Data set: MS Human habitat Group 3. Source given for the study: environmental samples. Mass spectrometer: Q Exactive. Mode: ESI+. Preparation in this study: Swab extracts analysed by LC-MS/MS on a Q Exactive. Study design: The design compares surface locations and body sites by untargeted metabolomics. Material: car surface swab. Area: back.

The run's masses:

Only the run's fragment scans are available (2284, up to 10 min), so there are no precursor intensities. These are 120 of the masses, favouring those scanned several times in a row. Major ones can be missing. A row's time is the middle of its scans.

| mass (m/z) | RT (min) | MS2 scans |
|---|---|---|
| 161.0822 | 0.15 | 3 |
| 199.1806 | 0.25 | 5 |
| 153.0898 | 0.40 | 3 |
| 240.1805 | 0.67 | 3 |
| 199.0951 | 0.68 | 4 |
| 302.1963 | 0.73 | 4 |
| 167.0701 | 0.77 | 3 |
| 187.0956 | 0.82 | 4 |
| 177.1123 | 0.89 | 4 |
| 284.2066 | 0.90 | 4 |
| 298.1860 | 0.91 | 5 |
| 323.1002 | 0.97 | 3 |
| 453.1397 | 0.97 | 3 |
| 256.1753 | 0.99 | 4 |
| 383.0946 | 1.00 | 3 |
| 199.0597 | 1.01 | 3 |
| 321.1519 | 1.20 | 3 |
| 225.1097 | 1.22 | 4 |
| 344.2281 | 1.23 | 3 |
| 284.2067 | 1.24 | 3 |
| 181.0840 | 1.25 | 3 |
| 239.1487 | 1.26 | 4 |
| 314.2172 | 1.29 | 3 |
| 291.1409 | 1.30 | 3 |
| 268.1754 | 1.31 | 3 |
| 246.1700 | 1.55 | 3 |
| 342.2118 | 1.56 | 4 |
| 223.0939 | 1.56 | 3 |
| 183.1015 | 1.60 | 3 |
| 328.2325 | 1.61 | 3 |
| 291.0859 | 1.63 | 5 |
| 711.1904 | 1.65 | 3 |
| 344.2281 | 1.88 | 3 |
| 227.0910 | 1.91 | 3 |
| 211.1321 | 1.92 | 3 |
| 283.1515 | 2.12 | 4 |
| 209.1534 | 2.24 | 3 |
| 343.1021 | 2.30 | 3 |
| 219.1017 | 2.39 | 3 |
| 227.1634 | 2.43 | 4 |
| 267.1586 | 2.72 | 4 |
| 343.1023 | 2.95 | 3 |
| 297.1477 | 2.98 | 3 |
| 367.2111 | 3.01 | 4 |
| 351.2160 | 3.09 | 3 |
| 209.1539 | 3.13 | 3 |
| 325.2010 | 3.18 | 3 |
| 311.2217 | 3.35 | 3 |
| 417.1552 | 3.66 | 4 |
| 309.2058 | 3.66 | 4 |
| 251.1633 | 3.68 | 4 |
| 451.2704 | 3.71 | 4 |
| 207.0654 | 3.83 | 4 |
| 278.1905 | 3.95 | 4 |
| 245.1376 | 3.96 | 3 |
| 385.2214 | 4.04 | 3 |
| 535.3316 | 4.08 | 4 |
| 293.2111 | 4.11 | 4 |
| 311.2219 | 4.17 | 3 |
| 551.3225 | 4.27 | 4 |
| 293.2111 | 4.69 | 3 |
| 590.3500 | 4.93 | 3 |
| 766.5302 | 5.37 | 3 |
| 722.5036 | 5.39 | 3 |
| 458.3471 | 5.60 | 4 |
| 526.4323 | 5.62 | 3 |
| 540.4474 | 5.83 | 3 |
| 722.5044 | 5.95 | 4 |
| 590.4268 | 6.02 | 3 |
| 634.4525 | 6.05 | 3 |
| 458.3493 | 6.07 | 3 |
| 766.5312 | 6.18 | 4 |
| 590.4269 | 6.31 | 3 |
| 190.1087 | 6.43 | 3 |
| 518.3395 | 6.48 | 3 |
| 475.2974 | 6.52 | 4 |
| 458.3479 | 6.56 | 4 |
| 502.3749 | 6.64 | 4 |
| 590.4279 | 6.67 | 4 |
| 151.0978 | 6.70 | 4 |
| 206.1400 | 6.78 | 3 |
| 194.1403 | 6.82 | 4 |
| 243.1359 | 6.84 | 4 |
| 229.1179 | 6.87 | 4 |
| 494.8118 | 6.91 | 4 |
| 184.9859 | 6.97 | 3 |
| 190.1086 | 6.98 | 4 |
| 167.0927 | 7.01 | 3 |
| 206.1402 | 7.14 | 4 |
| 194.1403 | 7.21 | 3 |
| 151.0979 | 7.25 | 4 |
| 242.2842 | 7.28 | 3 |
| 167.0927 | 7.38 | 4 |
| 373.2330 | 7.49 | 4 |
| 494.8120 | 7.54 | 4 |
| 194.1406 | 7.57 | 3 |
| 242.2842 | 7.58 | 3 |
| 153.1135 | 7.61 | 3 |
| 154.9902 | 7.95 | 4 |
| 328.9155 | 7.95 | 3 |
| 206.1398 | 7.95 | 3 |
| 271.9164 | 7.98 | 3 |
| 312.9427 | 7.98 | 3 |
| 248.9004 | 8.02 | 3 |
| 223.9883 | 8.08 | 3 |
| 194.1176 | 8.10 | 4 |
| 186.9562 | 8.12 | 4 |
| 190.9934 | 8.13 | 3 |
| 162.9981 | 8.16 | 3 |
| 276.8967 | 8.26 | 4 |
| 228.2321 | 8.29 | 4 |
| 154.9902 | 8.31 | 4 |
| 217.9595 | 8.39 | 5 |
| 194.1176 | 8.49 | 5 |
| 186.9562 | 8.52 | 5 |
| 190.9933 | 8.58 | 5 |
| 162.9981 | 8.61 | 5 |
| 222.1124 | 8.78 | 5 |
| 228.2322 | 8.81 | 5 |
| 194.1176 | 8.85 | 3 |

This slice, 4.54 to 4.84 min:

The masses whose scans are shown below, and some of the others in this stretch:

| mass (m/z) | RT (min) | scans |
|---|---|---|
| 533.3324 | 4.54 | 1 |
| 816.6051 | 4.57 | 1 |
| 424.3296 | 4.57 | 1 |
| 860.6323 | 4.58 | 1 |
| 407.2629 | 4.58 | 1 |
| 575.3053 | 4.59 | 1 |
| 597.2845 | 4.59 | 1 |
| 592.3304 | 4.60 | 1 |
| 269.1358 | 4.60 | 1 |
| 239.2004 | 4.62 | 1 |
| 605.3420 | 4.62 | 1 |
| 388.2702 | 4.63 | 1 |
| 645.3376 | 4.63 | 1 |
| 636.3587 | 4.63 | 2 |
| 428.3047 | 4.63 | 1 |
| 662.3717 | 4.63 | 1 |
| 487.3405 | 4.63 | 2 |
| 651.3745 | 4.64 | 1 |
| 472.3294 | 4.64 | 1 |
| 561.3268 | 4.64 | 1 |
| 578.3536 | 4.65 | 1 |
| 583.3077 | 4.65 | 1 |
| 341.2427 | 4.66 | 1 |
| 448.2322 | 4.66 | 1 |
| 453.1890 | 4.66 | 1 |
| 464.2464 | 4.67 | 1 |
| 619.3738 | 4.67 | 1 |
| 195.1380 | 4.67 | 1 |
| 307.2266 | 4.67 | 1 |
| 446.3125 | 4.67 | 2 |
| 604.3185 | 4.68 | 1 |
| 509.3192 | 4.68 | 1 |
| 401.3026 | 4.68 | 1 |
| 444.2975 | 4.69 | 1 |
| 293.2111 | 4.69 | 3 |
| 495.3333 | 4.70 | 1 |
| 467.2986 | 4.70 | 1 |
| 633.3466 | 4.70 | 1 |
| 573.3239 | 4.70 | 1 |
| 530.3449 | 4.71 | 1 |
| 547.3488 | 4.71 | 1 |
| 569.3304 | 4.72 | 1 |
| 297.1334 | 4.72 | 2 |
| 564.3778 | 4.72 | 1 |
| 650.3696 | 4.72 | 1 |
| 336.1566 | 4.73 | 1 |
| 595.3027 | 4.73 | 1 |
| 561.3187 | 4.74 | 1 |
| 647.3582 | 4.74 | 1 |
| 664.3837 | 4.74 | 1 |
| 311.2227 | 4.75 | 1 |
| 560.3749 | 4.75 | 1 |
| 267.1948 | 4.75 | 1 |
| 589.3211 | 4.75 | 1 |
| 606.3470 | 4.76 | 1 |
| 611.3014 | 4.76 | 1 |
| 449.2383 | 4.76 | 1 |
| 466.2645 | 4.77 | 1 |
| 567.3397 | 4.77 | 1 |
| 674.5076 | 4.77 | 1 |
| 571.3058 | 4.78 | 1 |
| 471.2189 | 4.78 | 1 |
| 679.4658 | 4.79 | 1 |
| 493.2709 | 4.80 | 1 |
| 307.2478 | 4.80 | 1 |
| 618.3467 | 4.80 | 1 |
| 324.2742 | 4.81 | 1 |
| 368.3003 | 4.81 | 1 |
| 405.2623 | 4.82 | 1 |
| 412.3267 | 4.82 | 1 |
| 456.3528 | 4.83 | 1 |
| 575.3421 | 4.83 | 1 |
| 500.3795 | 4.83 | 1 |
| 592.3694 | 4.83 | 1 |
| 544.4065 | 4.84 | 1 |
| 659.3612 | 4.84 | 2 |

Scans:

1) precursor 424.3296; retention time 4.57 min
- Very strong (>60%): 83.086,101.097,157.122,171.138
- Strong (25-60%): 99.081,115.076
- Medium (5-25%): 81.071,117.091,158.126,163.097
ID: Ion C21H46NO7+, likely [M+NH4]+ of C21H42O7; structure open.
Peaks: 81.071 C6H9+; 83.086 C6H11+; 99.081 C6H11O+; 101.097 C6H13O+; 115.076 C6H11O2+; 117.091 C6H13O2+; 157.122 C9H17O2+; 163.097 C7H15O4+; 171.138 C10H19O2+
Ranked candidates for C21H42O7 [M+NH4]+: 0.17 C=CCOCC(C)OCC(C)OCC(C)OCC(C)OCC(C)OCC(C)O; 0.04 C=CCOCCCOCCCOCCCOCCCOCCCOCCCO (in silico); 0.79 not listed

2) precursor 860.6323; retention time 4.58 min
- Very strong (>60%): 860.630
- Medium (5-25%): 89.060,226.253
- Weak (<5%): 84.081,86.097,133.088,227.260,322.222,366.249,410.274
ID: Low-mass fragments fit 89.060 C4H9O2+, 86.097 C5H12N+, 84.081 C5H10N+. Possible markers: 89.060 (polyethylene glycol unit), 84.081 (lysine or pipecolate immonium).

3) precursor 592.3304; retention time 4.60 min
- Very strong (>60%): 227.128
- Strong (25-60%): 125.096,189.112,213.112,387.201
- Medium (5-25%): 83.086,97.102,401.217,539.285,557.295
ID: Best ion formula, uncertain: C28H50NO12+.
Peaks: 83.086 C6H11+; 97.102 C7H13+; 189.112 C9H17O4+; 213.112 C11H17O4+; 227.128 C12H19O4+; 387.201 C19H31O8+; 401.217 C20H33O8+; 539.285 C28H43O10+; 557.295 C28H45O11+

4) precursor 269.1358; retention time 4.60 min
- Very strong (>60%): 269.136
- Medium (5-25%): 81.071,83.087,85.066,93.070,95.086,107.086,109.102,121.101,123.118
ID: Best ion formula, uncertain: C12H22NaO5+.
Peaks: 81.071 C6H9+; 93.070 C7H9+; 95.086 C7H11+; 107.086 C8H11+; 109.102 C8H13+; 121.101 C9H13+; 269.136 C12H22NaO5+ precursor

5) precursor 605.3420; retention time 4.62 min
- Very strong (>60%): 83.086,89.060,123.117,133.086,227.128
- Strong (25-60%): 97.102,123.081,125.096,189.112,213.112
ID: Low-mass fragments fit 123.117 C9H15+, 97.102 C7H13+, 89.060 C4H9O2+, 83.086 C6H11+. Possible markers: 89.060 (polyethylene glycol unit). Ranked ion formulas (unconfirmed): C32H49N2O9+ 0.09.

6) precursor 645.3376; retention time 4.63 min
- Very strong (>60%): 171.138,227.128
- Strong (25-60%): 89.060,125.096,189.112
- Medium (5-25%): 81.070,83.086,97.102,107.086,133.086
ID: Low-mass fragments fit 107.086 C8H11+, 97.102 C7H13+, 89.060 C4H9O2+, 83.086 C6H11+, 81.070 C6H9+. Possible markers: 89.060 (polyethylene glycol unit). Ranked ion formulas (unconfirmed): C34H49N2O10+ 0.12.

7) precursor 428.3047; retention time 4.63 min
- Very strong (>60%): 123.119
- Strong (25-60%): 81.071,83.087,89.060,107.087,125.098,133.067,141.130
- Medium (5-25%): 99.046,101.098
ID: Low-mass fragments fit 89.060 C4H9O2+. Possible markers: 89.060 (polyethylene glycol unit).

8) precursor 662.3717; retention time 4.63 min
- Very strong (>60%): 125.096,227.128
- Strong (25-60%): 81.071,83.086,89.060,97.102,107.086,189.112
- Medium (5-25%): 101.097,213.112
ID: Low-mass fragments fit 107.086 C8H11+, 101.097 C6H13O+, 97.102 C7H13+, 89.060 C4H9O2+, 83.086 C6H11+, 81.071 C6H9+. Possible markers: 89.060 (polyethylene glycol unit).

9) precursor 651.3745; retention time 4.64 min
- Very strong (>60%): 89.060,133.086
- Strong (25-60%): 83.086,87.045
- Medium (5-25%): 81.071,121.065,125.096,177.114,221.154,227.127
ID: Low-mass fragments fit 121.065 C8H9O+, 89.060 C4H9O2+, 87.045 C4H7O2+, 83.086 C6H11+, 81.071 C6H9+. Possible markers: 89.060 (polyethylene glycol unit).

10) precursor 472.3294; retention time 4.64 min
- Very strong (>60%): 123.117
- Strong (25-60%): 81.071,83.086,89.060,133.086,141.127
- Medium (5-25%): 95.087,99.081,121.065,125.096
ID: Ion C25H46NO7+, likely [M+NH4]+ of C25H42O7; structure open. This scan alone may not settle the call.
Peaks: 81.071 C6H9+; 83.086 C6H11+; 99.081 C6H11O+; 121.065 C8H9O+; 123.117 C9H15+; 141.127 C9H17O+

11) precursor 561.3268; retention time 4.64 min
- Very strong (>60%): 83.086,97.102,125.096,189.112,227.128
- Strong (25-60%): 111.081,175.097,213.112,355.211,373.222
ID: Best ion formula, uncertain: C28H49O11+.
Peaks: 83.086 C6H11+; 97.102 C7H13+; 111.081 C7H11O+; 175.097 C8H15O4+; 189.112 C9H17O4+; 213.112 C11H17O4+; 227.128 C12H19O4+; 355.211 C19H31O6+; 373.222 C19H33O7+

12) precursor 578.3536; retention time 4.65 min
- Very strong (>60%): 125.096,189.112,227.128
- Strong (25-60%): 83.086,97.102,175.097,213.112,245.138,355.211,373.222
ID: Best ion formula, uncertain: C28H52NO11+.
Peaks: 83.086 C6H11+; 97.102 C7H13+; 175.097 C8H15O4+; 189.112 C9H17O4+; 213.112 C11H17O4+; 227.128 C12H19O4+; 245.138 C12H21O5+; 355.211 C19H31O6+; 373.222 C19H33O7+

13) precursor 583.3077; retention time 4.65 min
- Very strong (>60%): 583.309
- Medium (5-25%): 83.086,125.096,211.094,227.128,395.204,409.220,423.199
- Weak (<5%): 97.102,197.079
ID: Best ion formula, uncertain: C28H48NaO11+.
Peaks: 83.086 C6H11+; 97.102 C7H13+; 197.079 C8H14NaO4+; 211.094 C9H16NaO4+; 227.128 C12H19O4+; 395.204 C19H32NaO7+; 409.220 C20H34NaO7+; 423.199 C20H32NaO8+; 583.309 C28H48NaO11+ precursor

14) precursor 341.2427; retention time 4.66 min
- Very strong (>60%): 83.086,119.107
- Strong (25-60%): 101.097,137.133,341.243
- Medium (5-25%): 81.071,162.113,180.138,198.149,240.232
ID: Ranked ion formulas (unconfirmed): C18H33N2O4+ 0.67. Top candidate: [M+H]+ of C18H32N2O4. Assuming C18H33N2O4+: assigned ions: 240.232 C15H30NO+, 198.149 C11H20NO2+, 180.138 C11H18NO+, 162.113 C7H16NO3+, 137.133 C10H17+, 119.107 C6H15O2+, 101.097 C6H13O+, 83.086 C6H11+, 81.071 C6H9+.

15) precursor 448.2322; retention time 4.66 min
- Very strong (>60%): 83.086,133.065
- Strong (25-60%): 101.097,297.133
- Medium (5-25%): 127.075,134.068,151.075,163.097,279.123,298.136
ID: Ion C24H34NO7+, likely [M+NH4]+ of C24H30O7; structure open.
Peaks: 83.086 C6H11+; 101.097 C6H13O+; 127.075 C7H11O2+; 133.065 C9H9O+; 151.075 C9H11O2+; 163.097 C7H15O4+; 279.123 C15H19O5+; 297.133 C15H21O6+

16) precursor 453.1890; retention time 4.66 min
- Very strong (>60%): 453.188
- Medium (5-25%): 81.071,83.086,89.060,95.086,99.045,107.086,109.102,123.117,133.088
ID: Elutes with scan 15, and the two masses fit one molecule, C24H30O7, as [M+NH4]+ there and [M+Na]+ here. The ion is then C24H30NaO7+.
Peaks: 81.071 C6H9+; 83.086 C6H11+; 95.086 C7H11+; 99.045 C5H7O2+; 107.086 C8H11+; 109.102 C8H13+; 123.117 C9H15+; 453.188 C24H30NaO7+ precursor

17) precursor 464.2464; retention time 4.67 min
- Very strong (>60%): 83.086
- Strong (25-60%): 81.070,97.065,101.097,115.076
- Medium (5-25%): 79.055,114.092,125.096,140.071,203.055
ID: Ranked ion formulas (unconfirmed): C25H38NO5S+ 0.59; C21H38NO10+ 0.17; C19H39NNaO10+ 0.11. Top candidate: [M+H]+ of C25H37NO5S. Assuming C25H38NO5S+: assigned product ions: 140.071 C7H10NO2+, 115.076 C6H11O2+, 114.092 C6H12NO+, 101.097 C6H13O+, 97.065 C6H9O+, 83.086 C6H11+, 81.070 C6H9+, 79.055 C6H7+.

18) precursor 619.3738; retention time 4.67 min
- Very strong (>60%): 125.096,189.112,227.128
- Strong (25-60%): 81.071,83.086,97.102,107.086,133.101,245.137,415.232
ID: Low-mass fragments fit 107.086 C8H11+, 97.102 C7H13+, 83.086 C6H11+, 81.071 C6H9+.

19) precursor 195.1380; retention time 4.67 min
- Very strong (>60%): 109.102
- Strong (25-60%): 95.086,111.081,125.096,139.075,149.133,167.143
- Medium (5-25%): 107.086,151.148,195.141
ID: Ion C12H19O2+, likely [M+H]+ of C12H18O2; structure open.
Peaks: 95.086 C7H11+; 107.086 C8H11+; 109.102 C8H13+; 111.081 C7H11O+; 139.075 C8H11O2+; 149.133 C11H17+; 151.148 C11H19+; 167.143 C11H19O+

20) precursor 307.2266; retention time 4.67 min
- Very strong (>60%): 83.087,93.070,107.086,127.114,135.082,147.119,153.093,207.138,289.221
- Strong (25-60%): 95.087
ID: Ion formula C19H31O3+; adduct and structure open. Another ion of the same compound would help confirm this. Much of the strong signal is not assigned to this ion.

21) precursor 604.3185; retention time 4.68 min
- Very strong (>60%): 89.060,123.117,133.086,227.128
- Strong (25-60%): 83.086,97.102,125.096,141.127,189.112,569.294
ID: Low-mass fragments fit 123.117 C9H15+, 97.102 C7H13+, 89.060 C4H9O2+, 83.086 C6H11+. Possible markers: 89.060 (polyethylene glycol unit).

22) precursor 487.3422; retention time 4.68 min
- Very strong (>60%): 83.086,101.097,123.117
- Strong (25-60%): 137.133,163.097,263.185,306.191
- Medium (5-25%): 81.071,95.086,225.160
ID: Best ion formula, uncertain: C30H47O5+. This scan alone may not settle the call.
Peaks: 81.071 C6H9+; 83.086 C6H11+; 95.086 C7H11+; 101.097 C6H13O+; 123.117 C9H15+; 137.133 C10H17+; 163.097 C7H15O4+; 263.185 C13H27O5+

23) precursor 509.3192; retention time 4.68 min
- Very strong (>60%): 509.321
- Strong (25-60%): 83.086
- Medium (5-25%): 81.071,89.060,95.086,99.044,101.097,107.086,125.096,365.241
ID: Low-mass fragments fit 107.086 C8H11+, 101.097 C6H13O+, 99.044 C5H7O2+, 95.086 C7H11+, 89.060 C4H9O2+, 83.086 C6H11+, 81.071 C6H9+. Possible markers: 89.060 (polyethylene glycol unit).

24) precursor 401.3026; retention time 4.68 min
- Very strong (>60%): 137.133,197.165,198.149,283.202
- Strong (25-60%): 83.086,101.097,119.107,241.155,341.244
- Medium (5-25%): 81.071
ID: Low-mass fragments fit 137.133 C10H17+, 119.107 C6H15O2+, 101.097 C6H13O+, 83.086 C6H11+, 81.071 C6H9+. Ranked ion formulas (unconfirmed): C21H41N2O5+ 0.11.

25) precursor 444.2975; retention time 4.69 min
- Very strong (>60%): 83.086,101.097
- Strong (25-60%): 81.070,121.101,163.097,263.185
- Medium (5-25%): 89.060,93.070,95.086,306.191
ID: Ion C23H42NO7+, likely [M+H]+ of C23H41NO7; structure open.
Peaks: 81.070 C6H9+; 83.086 C6H11+; 89.060 C4H9O2+; 93.070 C7H9+; 95.086 C7H11+; 101.097 C6H13O+; 121.101 C9H13+; 163.097 C7H15O4+; 263.185 C13H27O5+; 306.191 C14H28NO6+

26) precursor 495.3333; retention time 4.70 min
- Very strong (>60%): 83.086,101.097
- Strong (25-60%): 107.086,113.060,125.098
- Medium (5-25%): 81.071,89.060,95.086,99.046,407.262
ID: Low-mass fragments fit 113.060 C6H9O2+, 107.086 C8H11+, 101.097 C6H13O+, 95.086 C7H11+, 89.060 C4H9O2+, 83.086 C6H11+, 81.071 C6H9+. Possible markers: 89.060 (polyethylene glycol unit).

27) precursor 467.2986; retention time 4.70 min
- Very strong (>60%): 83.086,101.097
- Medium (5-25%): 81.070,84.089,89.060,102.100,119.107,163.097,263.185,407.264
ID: Low-mass fragments fit 119.107 C6H15O2+, 101.097 C6H13O+, 89.060 C4H9O2+, 83.086 C6H11+, 81.070 C6H9+. Ranked ion formulas (unconfirmed): C26H43O7+ 0.35.

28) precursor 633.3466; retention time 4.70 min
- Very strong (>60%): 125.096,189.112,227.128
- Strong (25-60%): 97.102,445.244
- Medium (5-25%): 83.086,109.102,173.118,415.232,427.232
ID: Best ion formula, uncertain: C31H53O13+. Another ion of the same compound would help confirm this.
Peaks: 83.086 C6H11+; 97.102 C7H13+; 109.102 C8H13+; 173.118 C9H17O3+; 189.112 C9H17O4+; 227.128 C12H19O4+; 415.232 C21H35O8+; 427.232 C22H35O8+; 445.244 C22H37O9+

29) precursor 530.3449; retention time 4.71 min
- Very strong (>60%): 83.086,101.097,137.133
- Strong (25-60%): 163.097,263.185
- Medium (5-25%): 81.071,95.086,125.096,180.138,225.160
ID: Low-mass fragments fit 137.133 C10H17+, 101.097 C6H13O+, 95.086 C7H11+, 83.086 C6H11+, 81.071 C6H9+.

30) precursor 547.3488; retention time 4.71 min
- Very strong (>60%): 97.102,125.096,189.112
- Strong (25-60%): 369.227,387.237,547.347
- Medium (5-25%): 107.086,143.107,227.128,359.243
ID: Ion C28H51O10+, likely [M+H]+ of C28H50O10; structure open.
Peaks: 97.102 C7H13+; 107.086 C8H11+; 143.107 C8H15O2+; 189.112 C9H17O4+; 227.128 C12H19O4+; 359.243 C19H35O6+; 369.227 C20H33O6+; 387.237 C20H35O7+; 547.347 C28H51O10+ precursor

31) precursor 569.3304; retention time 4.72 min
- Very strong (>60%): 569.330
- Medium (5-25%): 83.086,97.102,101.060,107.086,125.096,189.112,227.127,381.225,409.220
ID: Elutes with scan 30, and together they fit one molecule, C28H50O10, as [M+H]+ there and [M+Na]+ here. So this ion is probably C28H50NaO10+.
Peaks: 83.086 C6H11+; 97.102 C7H13+; 101.060 C5H9O2+; 107.086 C8H11+; 189.112 C9H17O4+; 227.127 C12H19O4+; 381.225 C19H34NaO6+; 409.220 C20H34NaO7+; 569.330 C28H50NaO10+ precursor

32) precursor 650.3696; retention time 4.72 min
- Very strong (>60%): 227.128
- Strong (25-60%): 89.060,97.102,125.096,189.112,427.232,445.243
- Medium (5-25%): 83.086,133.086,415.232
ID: Low-mass fragments fit 97.102 C7H13+, 89.060 C4H9O2+, 83.086 C6H11+. Possible markers: 89.060 (polyethylene glycol unit).

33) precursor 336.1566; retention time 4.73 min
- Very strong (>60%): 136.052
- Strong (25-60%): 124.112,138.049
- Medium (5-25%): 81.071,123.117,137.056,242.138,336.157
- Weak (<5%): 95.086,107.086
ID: Low-mass fragments fit 124.112 C8H14N+, 123.117 C9H15+, 81.071 C6H9+. Ranked ion formulas (unconfirmed): C14H27NO6P+ 0.37.

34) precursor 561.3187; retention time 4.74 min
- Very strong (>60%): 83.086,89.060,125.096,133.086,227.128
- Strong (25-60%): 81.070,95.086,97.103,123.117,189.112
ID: Low-mass fragments fit 123.117 C9H15+, 95.086 C7H11+, 89.060 C4H9O2+, 83.086 C6H11+, 81.070 C6H9+. Possible markers: 89.060 (polyethylene glycol unit).

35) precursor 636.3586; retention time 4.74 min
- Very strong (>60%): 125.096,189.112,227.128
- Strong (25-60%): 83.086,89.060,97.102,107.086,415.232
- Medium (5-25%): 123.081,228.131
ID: Best ion formula, uncertain: C30H54NO13+.
Peaks: 83.086 C6H11+; 89.060 C4H9O2+; 97.102 C7H13+; 107.086 C8H11+; 189.112 C9H17O4+; 227.128 C12H19O4+; 415.232 C21H35O8+

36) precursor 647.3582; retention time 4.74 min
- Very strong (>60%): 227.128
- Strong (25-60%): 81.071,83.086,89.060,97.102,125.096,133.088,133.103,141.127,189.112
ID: Low-mass fragments fit 97.102 C7H13+, 89.060 C4H9O2+, 83.086 C6H11+, 81.071 C6H9+. Possible markers: 89.060 (polyethylene glycol unit).

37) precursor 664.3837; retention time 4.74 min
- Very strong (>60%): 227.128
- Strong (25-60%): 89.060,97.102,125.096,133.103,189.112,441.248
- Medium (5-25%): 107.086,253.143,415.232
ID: Low-mass fragments fit 107.086 C8H11+, 97.102 C7H13+, 89.060 C4H9O2+. Possible markers: 89.060 (polyethylene glycol unit).

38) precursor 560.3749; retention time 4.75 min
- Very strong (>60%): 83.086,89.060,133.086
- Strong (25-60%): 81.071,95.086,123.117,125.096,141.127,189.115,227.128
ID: Low-mass fragments fit 123.117 C9H15+, 95.086 C7H11+, 89.060 C4H9O2+, 83.086 C6H11+, 81.071 C6H9+. Possible markers: 89.060 (polyethylene glycol unit).

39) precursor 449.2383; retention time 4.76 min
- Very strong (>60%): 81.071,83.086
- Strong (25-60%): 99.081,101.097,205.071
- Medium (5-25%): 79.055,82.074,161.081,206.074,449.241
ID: Best ion formula, uncertain: C21H37O10+. Another ion of the same compound would help confirm this.
Peaks: 79.055 C6H7+; 81.071 C6H9+; 83.086 C6H11+; 99.081 C6H11O+; 101.097 C6H13O+; 161.081 C7H13O4+; 205.071 C8H13O6+; 449.241 C21H37O10+ precursor

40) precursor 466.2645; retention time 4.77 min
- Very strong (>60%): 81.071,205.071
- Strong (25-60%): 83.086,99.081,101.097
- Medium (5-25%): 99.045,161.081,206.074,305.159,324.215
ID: Ion C21H40NO10+, likely [M+NH4]+ of C21H36O10; structure open.
Peaks: 81.071 C6H9+; 83.086 C6H11+; 99.045 C5H7O2+; 99.081 C6H11O+; 101.097 C6H13O+; 161.081 C7H13O4+; 205.071 C8H13O6+; 305.159 C14H25O7+

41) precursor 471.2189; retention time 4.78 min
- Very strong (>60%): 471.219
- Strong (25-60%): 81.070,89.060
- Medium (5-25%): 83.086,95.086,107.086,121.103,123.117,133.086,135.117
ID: Elutes with scan 40, and the two masses fit one molecule, C21H36O10, as [M+NH4]+ there and [M+Na]+ here. The ion is then C21H36NaO10+.
Peaks: 81.070 C6H9+; 83.086 C6H11+; 89.060 C4H9O2+; 95.086 C7H11+; 107.086 C8H11+; 123.117 C9H15+; 135.117 C10H15+; 471.219 C21H36NaO10+ precursor

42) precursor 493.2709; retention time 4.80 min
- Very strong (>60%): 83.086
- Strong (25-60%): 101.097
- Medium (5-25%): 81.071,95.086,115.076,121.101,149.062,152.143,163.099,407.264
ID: Low-mass fragments fit 152.143 C10H18N+, 121.101 C9H13+, 115.076 C6H11O2+, 101.097 C6H13O+, 95.086 C7H11+, 83.086 C6H11+, 81.071 C6H9+.

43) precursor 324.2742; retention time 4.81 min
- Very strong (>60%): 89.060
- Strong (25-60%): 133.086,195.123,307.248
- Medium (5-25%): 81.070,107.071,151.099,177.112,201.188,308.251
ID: Tentatively CCCCCCCCOCCOCCOCCOCCO (C16H34O5, [M+NH4]+). Likely class: Organooxygen compounds.
Peaks: 81.070 C6H9+; 89.060 C4H9O2+; 107.071 C4H11O3+; 177.112 C8H17O4+; 195.123 C8H19O5+; 307.248 C16H35O5+
Ranked candidates for C16H34O5 [M+NH4]+: 0.69 CCCCCCCCOCCOCCOCCOCCO; 0.31 not listed

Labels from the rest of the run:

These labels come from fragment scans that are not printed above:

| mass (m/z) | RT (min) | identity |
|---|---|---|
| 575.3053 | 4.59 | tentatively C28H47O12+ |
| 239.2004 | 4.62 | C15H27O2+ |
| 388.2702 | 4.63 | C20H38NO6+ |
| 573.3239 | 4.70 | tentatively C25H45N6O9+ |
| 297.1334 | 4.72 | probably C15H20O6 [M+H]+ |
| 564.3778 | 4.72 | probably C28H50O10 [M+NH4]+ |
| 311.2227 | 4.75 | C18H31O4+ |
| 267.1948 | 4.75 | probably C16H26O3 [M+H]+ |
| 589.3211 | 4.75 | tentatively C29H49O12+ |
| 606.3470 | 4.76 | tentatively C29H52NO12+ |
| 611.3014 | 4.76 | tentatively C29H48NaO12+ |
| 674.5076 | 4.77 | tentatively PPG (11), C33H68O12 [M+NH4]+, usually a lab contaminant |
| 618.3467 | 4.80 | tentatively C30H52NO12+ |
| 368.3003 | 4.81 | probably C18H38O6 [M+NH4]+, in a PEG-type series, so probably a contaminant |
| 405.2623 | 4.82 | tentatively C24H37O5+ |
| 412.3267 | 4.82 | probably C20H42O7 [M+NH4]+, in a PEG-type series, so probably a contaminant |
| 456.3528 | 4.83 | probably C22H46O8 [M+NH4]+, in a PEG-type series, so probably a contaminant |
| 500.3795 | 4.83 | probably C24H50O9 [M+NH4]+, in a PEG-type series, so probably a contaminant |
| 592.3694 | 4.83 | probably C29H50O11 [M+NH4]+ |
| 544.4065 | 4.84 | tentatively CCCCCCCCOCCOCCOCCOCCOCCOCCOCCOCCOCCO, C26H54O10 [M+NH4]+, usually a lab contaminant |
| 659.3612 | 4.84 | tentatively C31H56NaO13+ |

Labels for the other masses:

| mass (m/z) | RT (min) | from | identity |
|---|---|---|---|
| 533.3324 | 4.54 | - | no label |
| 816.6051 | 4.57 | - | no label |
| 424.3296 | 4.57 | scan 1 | probably C21H42O7 [M+NH4]+ |
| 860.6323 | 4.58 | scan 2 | no label |
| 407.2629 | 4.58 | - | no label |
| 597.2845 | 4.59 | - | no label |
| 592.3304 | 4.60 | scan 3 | tentatively C28H50NO12+ |
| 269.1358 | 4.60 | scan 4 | tentatively C12H22NaO5+ |
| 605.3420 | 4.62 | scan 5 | no label |
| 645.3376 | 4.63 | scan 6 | no label |
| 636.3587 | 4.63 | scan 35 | tentatively C30H54NO13+ |
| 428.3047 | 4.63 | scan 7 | no label |
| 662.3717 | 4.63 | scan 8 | no label |
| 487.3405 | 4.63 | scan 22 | tentatively C30H47O5+ |
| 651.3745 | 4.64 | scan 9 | no label |
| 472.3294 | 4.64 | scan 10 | probably C25H42O7 [M+NH4]+ |
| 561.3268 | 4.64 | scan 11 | tentatively C28H49O11+ |
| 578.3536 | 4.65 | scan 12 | tentatively C28H52NO11+ |
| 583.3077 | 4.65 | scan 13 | tentatively C28H48NaO11+ |
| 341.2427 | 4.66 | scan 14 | no label |
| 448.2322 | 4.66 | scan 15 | probably C24H30O7 [M+NH4]+ |
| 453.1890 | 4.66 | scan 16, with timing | probably [M+Na]+ of the molecule that gives 448.2322 (C24H30O7) |
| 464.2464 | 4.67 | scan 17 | no label |
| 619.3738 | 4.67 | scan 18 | no label |
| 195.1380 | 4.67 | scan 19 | probably C12H18O2 [M+H]+ |
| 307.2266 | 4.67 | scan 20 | probably C19H31O3+ (the spectrum may be mixed) |
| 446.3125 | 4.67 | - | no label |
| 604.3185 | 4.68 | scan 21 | no label |
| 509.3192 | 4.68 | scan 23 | no label |
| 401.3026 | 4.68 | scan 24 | no label |
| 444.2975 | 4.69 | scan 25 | probably C23H41NO7 [M+H]+ |
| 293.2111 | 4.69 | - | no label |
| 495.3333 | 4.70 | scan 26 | no label |
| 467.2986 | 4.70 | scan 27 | no label |
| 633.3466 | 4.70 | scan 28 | tentatively C31H53O13+ |
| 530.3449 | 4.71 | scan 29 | no label |
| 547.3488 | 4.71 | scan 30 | probably C28H50O10 [M+H]+ |
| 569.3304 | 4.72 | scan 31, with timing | probably [M+Na]+ of the molecule that gives 547.3488 (C28H50O10) |
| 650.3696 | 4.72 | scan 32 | no label |
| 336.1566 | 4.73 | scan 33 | no label |
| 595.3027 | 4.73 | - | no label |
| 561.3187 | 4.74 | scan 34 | no label |
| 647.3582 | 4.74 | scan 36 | no label |
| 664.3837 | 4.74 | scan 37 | no label |
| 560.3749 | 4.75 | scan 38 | no label |
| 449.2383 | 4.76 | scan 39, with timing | probably [M+H]+ of the molecule that gives 466.2645 (C21H36O10) |
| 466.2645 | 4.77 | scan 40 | probably C21H36O10 [M+NH4]+ |
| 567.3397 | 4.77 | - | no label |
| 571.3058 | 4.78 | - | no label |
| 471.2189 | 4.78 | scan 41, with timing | probably [M+Na]+ of the molecule that gives 466.2645 (C21H36O10) |
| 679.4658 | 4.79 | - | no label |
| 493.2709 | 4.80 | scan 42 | no label |
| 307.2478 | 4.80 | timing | probably [M+H]+ of the molecule that gives 324.2742 (tentatively CCCCCCCCOCCOCCOCCOCCO), usually a lab contaminant |
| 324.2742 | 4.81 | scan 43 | tentatively CCCCCCCCOCCOCCOCCOCCO, C16H34O5 [M+NH4]+, usually a lab contaminant |
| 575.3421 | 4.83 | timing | probably [M+H]+ of the molecule that gives 592.3694 (C29H50O11) |

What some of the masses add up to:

- At 4.66 min, 2 masses probably come from one molecule, C24H30O7: 448.2322 [M+NH4]+ and 453.1890 [M+Na]+.
- At 4.71 min, 2 masses probably come from one molecule, C28H50O10: 547.3488 [M+H]+ and 569.3304 [M+Na]+.
- At 4.77 min, 3 masses probably come from one molecule, C21H36O10: 466.2645 [M+NH4]+, 449.2383 [M+H]+ and 471.2189 [M+Na]+.
- At 4.81 min, 2 masses probably come from one molecule, tentatively CCCCCCCCOCCOCCOCCOCCO (C16H34O5), usually a lab contaminant: 324.2742 [M+NH4]+ and 307.2478 [M+H]+.
- At 4.83 min, 2 masses probably come from one molecule, C29H50O11: 592.3694 [M+NH4]+ and 575.3421 [M+H]+.